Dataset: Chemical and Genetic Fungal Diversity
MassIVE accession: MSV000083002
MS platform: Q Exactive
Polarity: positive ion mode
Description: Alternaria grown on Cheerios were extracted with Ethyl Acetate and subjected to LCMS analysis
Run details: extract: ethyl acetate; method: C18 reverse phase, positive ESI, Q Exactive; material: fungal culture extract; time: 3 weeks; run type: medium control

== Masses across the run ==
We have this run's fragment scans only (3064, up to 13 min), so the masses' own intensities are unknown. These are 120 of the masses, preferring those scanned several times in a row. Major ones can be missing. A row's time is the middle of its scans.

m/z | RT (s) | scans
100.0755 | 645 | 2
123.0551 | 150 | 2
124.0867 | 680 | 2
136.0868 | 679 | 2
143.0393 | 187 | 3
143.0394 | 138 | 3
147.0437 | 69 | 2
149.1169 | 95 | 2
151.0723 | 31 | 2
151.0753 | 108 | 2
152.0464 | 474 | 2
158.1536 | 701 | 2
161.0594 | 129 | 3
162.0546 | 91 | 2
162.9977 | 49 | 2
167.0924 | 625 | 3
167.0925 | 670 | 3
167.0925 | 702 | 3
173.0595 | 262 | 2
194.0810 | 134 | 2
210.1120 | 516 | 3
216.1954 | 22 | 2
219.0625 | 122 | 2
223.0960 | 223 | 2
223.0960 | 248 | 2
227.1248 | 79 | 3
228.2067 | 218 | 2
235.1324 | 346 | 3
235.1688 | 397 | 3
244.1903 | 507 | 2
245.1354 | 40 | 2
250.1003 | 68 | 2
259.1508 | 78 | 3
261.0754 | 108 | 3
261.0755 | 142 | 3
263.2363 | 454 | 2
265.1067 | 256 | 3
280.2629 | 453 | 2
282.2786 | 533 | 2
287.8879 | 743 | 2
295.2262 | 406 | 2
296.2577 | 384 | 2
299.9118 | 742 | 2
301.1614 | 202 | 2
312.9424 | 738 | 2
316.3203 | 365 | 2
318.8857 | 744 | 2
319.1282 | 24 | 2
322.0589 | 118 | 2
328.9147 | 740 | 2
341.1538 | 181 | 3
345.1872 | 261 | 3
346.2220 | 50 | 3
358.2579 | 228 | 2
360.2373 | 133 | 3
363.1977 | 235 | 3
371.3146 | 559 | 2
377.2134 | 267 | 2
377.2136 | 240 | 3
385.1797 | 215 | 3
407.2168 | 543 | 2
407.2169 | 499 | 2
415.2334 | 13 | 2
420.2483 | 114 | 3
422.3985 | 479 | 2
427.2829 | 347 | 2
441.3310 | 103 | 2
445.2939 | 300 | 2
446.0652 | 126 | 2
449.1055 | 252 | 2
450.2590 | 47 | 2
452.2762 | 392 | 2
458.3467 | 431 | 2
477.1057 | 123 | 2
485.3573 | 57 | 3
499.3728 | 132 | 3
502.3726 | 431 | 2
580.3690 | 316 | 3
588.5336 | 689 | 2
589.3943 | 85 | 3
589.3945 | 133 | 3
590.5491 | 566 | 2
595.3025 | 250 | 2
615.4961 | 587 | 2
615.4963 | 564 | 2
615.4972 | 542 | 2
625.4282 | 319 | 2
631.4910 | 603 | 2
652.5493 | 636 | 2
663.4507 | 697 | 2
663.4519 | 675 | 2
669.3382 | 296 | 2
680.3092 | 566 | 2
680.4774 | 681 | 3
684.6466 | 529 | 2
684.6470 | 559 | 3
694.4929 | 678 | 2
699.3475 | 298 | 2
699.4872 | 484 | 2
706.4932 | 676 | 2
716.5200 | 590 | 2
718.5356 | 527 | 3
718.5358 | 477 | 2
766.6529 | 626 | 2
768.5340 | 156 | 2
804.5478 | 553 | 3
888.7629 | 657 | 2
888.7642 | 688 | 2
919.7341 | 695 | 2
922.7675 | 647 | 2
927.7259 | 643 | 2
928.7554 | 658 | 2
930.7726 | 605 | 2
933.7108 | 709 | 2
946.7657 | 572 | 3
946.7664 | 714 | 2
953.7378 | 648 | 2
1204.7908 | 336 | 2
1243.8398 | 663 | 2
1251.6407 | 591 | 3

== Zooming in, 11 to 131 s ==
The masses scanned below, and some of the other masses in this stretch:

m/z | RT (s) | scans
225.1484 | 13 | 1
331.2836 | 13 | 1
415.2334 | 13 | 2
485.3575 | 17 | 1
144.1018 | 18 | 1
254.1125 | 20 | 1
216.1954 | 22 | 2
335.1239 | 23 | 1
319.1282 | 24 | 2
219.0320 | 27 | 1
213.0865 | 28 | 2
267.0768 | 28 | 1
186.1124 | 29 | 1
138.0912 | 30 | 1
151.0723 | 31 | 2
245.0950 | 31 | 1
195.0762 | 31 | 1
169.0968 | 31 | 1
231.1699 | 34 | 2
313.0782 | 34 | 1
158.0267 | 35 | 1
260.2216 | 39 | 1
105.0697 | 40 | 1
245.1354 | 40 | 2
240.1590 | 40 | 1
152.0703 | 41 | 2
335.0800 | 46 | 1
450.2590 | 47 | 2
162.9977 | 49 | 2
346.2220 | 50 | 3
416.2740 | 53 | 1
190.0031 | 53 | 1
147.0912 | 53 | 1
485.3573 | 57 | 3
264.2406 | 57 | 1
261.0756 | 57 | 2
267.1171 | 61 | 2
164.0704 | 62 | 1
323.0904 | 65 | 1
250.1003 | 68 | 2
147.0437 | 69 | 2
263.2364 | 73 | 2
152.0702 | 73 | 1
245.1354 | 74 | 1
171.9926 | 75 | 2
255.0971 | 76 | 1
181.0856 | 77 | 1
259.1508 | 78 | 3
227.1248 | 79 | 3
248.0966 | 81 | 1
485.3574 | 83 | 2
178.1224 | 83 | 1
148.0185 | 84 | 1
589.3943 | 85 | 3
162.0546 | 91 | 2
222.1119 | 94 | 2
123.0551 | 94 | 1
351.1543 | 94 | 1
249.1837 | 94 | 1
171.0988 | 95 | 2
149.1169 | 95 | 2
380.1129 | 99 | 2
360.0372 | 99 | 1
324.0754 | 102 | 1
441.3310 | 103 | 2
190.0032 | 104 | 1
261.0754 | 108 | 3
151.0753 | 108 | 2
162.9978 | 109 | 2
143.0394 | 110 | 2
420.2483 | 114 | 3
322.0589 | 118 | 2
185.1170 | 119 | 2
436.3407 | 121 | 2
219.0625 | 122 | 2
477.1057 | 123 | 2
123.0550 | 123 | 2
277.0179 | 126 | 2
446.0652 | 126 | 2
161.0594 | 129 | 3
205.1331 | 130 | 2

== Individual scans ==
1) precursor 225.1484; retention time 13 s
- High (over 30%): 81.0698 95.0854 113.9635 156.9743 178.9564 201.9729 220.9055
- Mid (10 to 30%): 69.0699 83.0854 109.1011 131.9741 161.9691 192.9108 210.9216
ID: Ion formula C13H21O3+; adduct and structure open. A better scan would help confirm this. Much of the strong signal is not assigned to this ion.

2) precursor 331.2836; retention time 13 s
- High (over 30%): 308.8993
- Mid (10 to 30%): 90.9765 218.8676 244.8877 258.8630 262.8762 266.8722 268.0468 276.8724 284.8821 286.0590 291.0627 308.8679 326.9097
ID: Ion formula C19H39O4+; adduct and structure open. A better scan would help confirm this. Much of the strong signal is not assigned to this ion.

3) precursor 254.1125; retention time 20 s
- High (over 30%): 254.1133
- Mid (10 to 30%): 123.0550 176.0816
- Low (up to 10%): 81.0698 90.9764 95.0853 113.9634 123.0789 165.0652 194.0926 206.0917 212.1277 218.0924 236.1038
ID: Ion formula probably C11H16N3O4+. Another ion of the same compound would help confirm this. (p = 0.86).
Annotated peaks:
  254.1133 = precursor
  218.0924 = C11H12N3O2+ (loss of 2 H2O)
  206.0917 = C10H12N3O2+ (loss of CH4O2)
  194.0926 = C9H12N3O2+ (loss of C2H4O2)
  176.0816 = C9H10N3O+ (loss of C2H6O3)
  165.0652 = C8H9N2O2+ (loss of C3H7NO2)
  123.0789 = C6H9N3+•
  123.0550 = C6H7N2O+
  95.0853 = C7H11+
  81.0698 = C6H9+

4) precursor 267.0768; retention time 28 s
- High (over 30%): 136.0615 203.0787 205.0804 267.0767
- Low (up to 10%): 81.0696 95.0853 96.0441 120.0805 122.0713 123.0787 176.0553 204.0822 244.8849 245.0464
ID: Ion formula C10H16N2NaO3S+; adduct and structure open. Another ion of the same compound would help confirm this.

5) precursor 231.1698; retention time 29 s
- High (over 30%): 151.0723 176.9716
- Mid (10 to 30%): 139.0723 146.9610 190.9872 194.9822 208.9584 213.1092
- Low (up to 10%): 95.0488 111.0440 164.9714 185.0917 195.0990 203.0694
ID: Ion formula C11H23N2O3+; adduct and structure open. A better scan would help confirm this. Much of the strong signal is not assigned to this ion.

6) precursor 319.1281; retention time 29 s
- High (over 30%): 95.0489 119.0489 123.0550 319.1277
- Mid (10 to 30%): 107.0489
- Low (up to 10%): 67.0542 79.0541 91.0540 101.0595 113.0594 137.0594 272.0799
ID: Ion formula probably C16H19N2O5+. Another ion of the same compound would help confirm this. (p = 0.71).
Annotated peaks:
  319.1277 = precursor
  137.0594 = C8H9O2+
  123.0550 = C6H7N2O+
  119.0489 = C8H7O+
  113.0594 = C6H9O2+
  107.0489 = C7H7O+
  101.0595 = C5H9O2+
  95.0489 = C6H7O+
  91.0540 = C7H7+
  79.0541 = C6H7+
  67.0542 = C5H7+

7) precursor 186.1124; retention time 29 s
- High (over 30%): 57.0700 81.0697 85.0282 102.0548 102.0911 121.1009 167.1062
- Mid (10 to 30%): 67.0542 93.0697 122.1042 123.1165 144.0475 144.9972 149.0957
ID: Ion C9H16NO3+, likely [M+H]+ of C9H15NO3; structure open. (p = 0.82).
Candidates for C9H15NO3 [M+H]+, with the chance of each:
  CC(=O)CC(=O)NC(=O)CC(C)C (in silico) 0.07
  2-methyl-N-(3-oxobutanoyl)butanamide, CCC(C)C(=O)NC(=O)CC(C)=O 0.06
  N-(3-oxobutanoyl)pentanamide, CCCCC(=O)NC(=O)CC(C)=O 0.04
  none of these 0.83
Annotated peaks:
  102.0911 = C5H12NO+ (loss of C4H4O2)
  102.0548 = C4H8NO2+ (loss of C5H8O)
  93.0697 = C7H9+ (loss of C2H7NO3)
  85.0282 = C4H5O2+
  81.0697 = C6H9+
  67.0542 = C5H7+
  57.0700 = C4H9+

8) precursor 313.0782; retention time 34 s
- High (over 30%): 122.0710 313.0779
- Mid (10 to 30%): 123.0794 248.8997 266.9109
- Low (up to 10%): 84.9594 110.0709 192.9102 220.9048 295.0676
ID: Ion formula probably C12H17N4O2S2+. (p = 0.70).
Annotated peaks:
  313.0779 = precursor
  295.0676 = C12H15N4OS2+ (loss of H2O)
  123.0794 = C8H11O+
  122.0710 = C6H8N3+
  110.0709 = C5H8N3+

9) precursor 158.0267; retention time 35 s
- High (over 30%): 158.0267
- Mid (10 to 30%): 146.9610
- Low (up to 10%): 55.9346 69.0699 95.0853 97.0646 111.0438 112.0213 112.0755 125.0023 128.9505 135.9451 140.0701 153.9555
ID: Ion formula probably C6H8NO2S+. This spectrum alone may not be enough to confirm it.

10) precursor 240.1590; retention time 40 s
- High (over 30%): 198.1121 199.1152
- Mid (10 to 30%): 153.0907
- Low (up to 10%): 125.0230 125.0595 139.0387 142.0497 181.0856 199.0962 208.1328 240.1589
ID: Ion C13H22NO3+, likely [M+H]+ of C13H21NO3; structure open. (p = 0.75).
Annotated peaks:
  240.1589 = precursor
  208.1328 = C12H18NO2+ (loss of CH4O)
  198.1121 = C10H16NO3+ (loss of C3H6)
  181.0856 = C10H13O3+ (loss of C3H9N)
  153.0907 = C9H13O2+ (loss of C4H9NO)
  142.0497 = C6H8NO3+ (loss of C7H14)
  139.0387 = C7H7O3+
  125.0595 = C7H9O2+
  125.0230 = C6H5O3+

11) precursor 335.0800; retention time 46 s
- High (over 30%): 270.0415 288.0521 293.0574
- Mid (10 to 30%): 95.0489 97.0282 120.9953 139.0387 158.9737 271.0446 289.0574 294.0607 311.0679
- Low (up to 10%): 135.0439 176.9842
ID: Likely metal adduct ion. (p = 0.52)

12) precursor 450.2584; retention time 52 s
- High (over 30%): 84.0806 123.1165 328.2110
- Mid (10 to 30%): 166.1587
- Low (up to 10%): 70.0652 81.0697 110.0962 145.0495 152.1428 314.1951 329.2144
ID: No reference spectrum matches. Formula candidates: C23H36N3O6+ 0.65. If right, neutral C23H35N3O6, [M+H]+. Under C23H36N3O6+: fragments: 328.2110 C17H30NO5+, 314.1951 C16H28NO5+, 166.1587 C11H20N+, 152.1428 C10H18N+, 145.0495 C6H9O4+, 123.1165 C9H15+, 110.0962 C7H12N+, 84.0806 C5H10N+, 81.0697 C6H9+, 70.0652 C4H8N+.

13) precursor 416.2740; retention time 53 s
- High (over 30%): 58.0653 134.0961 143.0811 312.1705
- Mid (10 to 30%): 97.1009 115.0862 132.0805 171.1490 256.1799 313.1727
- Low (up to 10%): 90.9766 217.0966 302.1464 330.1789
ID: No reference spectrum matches. Formula candidates: C20H38N3O6+ 0.11. By mass alone: 171.1490 C9H19N2O+, 143.0811 C6H11N2O2+, 134.0961 C9H12N+, 132.0805 C9H10N+, 115.0862 C5H11N2O+, 97.1009 C7H13+, 58.0653 C3H8N+.

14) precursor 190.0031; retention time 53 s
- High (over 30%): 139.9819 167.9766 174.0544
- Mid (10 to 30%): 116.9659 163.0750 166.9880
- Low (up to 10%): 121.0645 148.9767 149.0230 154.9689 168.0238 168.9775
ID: Likely inorganic or metal-containing ion. (p = 0.80)

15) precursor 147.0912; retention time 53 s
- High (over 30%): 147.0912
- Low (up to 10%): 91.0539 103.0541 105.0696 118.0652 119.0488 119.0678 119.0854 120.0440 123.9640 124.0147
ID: Ion formula C9H11N2+; adduct and structure open.

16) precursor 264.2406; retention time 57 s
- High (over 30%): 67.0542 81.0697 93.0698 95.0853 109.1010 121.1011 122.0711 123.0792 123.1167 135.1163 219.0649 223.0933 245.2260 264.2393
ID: Ion formula probably C18H31O+. What was isolated is the M+1 isotope of that ion. (p = 0.53)

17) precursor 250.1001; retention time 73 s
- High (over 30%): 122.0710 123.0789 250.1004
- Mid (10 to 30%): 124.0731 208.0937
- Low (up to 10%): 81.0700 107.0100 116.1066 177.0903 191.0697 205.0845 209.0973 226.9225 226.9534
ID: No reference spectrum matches. No formula scored well. By mass alone: 122.0710 C6H8N3+, 81.0700 C6H9+.

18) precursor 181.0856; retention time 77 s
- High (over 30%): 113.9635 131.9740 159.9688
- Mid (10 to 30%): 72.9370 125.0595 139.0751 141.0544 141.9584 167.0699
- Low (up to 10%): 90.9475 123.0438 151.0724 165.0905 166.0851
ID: Ion formula C10H13O3+; adduct and structure open. Much of the strong signal is not assigned to this ion.

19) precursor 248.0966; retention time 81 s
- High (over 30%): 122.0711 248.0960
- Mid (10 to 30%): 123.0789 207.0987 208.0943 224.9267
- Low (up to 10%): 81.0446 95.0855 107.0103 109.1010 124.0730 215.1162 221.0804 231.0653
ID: Ion C11H14N5S+, likely [M+H]+ of C11H13N5S; structure open. (p = 0.81).
Annotated peaks:
  248.0960 = precursor
  215.1162 = C11H13N5+•
  123.0789 = C6H9N3+•
  122.0711 = C6H8N3+
  95.0855 = C7H11+
  81.0446 = C4H5N2+

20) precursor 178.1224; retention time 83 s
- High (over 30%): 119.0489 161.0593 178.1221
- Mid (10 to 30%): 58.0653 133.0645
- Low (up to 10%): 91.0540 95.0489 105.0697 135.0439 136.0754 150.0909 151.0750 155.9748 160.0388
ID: Ion formula C11H16NO+; adduct and structure open. (p = 0.96).
Candidates for C11H16NO [M]+, with the chance of each:
  (2-formylphenyl)methyl-trimethylazanium, C[N+](C)(C)Cc1ccccc1C=O 0.25
  trimethyl(phenacyl)azanium, C[N+](C)(C)CC(=O)c1ccccc1 0.04
  (3-formylphenyl)methyl-trimethylazanium, C[N+](C)(C)Cc1cccc(C=O)c1 0.03
  none of these 0.68
Annotated peaks:
  178.1221 = precursor
  150.0909 = C9H12NO+ (loss of C2H4)
  136.0754 = C8H10NO+ (loss of C3H6)
  133.0645 = C9H9O+ (loss of C2H7N)
  119.0489 = C8H7O+ (loss of C3H9N)
  105.0697 = C8H9+ (loss of C3H7NO)
  95.0489 = C6H7O+ (loss of C5H9N)
  91.0540 = C7H7+ (loss of C4H9NO)
  58.0653 = C3H8N+

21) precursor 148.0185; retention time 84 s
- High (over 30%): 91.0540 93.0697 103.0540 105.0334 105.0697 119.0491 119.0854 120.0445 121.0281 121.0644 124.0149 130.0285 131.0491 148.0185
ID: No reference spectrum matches. No formula scored well.

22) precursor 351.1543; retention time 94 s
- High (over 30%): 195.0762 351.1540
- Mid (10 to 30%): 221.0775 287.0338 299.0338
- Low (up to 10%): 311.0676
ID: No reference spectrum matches. Formula candidates: C17H23N2O6+ 0.14.

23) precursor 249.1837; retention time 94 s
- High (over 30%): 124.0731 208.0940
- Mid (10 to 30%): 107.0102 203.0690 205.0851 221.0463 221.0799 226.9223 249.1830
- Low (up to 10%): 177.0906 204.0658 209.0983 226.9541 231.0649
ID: Ion formula probably C16H25O2+. This spectrum alone may not be enough to confirm it. Much of the strong signal is not assigned to this ion.

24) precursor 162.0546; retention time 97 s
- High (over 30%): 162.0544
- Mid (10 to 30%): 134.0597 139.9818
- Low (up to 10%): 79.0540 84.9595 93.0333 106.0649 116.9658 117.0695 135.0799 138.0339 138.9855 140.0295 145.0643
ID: Ion formula probably C9H8NO2+. A better scan would help confirm this.

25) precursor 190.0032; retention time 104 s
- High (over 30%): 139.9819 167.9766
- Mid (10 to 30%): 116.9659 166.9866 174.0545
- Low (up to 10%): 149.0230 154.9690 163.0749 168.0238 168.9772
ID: Likely inorganic or metal-containing ion. (p = 0.80)

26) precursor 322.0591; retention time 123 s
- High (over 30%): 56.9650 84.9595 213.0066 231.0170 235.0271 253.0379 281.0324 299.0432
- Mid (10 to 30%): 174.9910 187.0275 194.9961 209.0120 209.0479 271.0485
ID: Likely calcium adduct ion: CaC13H16NO6+. (p = 0.72)

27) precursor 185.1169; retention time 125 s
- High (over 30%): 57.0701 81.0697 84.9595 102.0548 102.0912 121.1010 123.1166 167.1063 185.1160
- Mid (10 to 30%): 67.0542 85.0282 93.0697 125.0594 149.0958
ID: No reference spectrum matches. No formula scored well. Losses from the precursor: H2O to 167.1063, 2 H2O to 149.0958, CH2O2 + H2O to 121.1010. By mass alone: 125.0594 C7H9O2+, 123.1166 C9H15+, 121.1010 C9H13+, 93.0697 C7H9+, 85.0282 C4H5O2+, 81.0697 C6H9+, 67.0542 C5H7+, 57.0701 C4H9+.

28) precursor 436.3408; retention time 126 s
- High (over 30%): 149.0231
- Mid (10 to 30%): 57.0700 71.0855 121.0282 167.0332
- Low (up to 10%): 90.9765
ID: Ion C26H46NO4+, likely [M+NH4]+ of C26H42O4; structure open. (p = 0.89). Class: Benzene and substituted derivatives.
Candidates for C26H42O4 [M+NH4]+, with the chance of each:
  Dinonyl phthalate, CCCCCCCCCOC(=O)c1ccccc1C(=O)OCCCCCCCCC 0.11
  Octyl decyl phthalate, CCCCCCCCCCOC(=O)c1ccccc1C(=O)OCCCCCCCC 0.05
  1-O-heptyl 2-O-undecyl benzene-1,2-dicarboxylate, CCCCCCCCCCCOC(=O)c1ccccc1C(=O)OCCCCCCC 0.04
  bis(2-ethylheptyl) benzene-1,2-dicarboxylate, CCCCCC(CC)COC(=O)c1ccccc1C(=O)OCC(CC)CCCCC 0.03
  none of these 0.77
Annotated peaks:
  167.0332 = C8H7O4+
  149.0231 = C8H5O3+
  121.0282 = C7H5O2+
  71.0855 = C5H11+
  57.0700 = C4H9+

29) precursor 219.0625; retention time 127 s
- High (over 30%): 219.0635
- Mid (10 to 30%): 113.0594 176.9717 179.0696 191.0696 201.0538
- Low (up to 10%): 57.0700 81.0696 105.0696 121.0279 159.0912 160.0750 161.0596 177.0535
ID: Ion formula probably C10H12NaO4+. A better scan would help confirm this.

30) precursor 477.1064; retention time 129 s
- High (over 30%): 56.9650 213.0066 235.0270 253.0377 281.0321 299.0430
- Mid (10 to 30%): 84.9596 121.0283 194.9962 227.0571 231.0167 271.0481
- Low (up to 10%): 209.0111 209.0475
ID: Likely metal adduct ion. (p = 0.78)

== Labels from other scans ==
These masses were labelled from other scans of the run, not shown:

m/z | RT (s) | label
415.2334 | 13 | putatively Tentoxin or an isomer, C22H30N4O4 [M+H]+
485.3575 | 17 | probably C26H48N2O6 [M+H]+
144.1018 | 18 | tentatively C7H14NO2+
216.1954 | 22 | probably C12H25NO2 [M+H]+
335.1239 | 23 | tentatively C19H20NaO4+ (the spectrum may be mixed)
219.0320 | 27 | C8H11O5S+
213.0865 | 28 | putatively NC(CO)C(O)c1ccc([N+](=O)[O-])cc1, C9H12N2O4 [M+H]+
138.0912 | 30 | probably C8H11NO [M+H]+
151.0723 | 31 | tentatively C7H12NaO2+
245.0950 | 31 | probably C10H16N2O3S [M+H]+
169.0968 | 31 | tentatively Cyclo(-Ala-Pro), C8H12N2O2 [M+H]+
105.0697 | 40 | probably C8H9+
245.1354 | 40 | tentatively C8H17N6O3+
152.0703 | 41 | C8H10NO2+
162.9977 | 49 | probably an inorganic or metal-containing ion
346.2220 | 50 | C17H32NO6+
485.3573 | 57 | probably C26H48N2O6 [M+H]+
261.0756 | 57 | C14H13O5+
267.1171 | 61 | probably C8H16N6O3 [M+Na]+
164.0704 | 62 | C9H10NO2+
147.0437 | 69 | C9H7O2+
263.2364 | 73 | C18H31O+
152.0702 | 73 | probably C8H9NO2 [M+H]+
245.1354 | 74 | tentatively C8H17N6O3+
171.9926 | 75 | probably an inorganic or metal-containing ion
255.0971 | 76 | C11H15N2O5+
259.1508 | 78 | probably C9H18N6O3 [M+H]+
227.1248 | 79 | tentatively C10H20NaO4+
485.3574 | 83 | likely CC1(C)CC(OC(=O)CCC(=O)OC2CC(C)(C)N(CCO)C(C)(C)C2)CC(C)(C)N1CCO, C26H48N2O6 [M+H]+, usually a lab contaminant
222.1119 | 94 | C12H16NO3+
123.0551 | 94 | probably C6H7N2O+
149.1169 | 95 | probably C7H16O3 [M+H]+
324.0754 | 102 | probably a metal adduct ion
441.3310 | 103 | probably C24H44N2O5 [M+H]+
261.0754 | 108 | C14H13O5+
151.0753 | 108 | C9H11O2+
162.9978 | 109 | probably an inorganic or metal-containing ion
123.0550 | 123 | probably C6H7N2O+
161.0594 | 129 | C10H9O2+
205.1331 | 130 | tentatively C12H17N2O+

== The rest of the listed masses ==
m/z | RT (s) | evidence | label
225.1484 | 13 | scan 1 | probably C13H21O3+ (the spectrum may be mixed)
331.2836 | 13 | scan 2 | probably C19H39O4+ (the spectrum may be mixed)
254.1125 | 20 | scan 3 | tentatively C11H16N3O4+
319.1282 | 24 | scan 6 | tentatively C16H19N2O5+
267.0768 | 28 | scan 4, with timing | probably [M+Na]+ of the molecule that gives 245.0950 (C10H16N2O3S)
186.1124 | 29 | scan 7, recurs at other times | probably C9H15NO3 [M+H]+ (perhaps background, or a peak's tail)
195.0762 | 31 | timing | probably [M+H-H2O]+ of the molecule that gives 213.0865 (putatively NC(CO)C(O)c1ccc([N+](=O)[O-])cc1)
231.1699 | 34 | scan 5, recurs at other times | probably C11H23N2O3+ (the spectrum may be mixed) (perhaps background, or a peak's tail)
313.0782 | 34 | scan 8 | tentatively C12H17N4O2S2+
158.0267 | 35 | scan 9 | tentatively C6H8NO2S+
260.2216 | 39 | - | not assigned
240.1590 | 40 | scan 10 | probably C13H21NO3 [M+H]+
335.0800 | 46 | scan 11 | probably a metal adduct ion
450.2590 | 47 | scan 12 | not assigned
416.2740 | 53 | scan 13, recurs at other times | not assigned (perhaps background, or a peak's tail)
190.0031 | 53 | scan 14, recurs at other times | probably an inorganic or metal-containing ion (perhaps background, or a peak's tail)
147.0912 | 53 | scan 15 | probably C9H11N2+
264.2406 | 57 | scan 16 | perhaps an isotope peak of C18H31O+
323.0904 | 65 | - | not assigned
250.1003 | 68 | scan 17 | not assigned
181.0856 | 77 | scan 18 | probably C10H13O3+ (the spectrum may be mixed)
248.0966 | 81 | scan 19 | probably C11H13N5S [M+H]+
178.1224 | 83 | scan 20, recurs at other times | C11H16NO+ (perhaps background, or a peak's tail)
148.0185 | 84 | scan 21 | not assigned
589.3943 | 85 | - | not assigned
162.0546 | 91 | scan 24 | tentatively C9H8NO2+
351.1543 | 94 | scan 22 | not assigned
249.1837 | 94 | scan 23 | tentatively C16H25O2+ (the spectrum may be mixed)
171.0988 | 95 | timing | probably [M+Na]+ of the molecule that gives 149.1169 (C7H16O3)
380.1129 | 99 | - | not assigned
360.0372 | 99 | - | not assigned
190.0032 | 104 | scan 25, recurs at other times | probably an inorganic or metal-containing ion (perhaps background, or a peak's tail)
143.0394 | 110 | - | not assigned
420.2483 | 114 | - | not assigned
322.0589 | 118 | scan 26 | probably a calcium adduct ion
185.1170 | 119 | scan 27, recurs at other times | not assigned (perhaps background, or a peak's tail)
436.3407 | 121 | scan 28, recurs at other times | probably C26H42O4 [M+NH4]+ (perhaps background, or a peak's tail)
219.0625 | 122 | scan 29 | tentatively C10H12NaO4+
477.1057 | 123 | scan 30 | probably a metal adduct ion
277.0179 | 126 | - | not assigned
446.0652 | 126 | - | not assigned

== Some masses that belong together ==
- At 28 s, 2 masses probably come from one molecule, putatively NC(CO)C(O)c1ccc([N+](=O)[O-])cc1 (C9H12N2O4): 213.0865 [M+H]+ and 195.0762 [M+H-H2O]+.
- At 31 s, 2 masses probably come from one molecule, C10H16N2O3S: 245.0950 [M+H]+ and 267.0768 [M+Na]+.
- At 95 s, 2 masses probably come from one molecule, C7H16O3: 149.1169 [M+H]+ and 171.0988 [M+Na]+.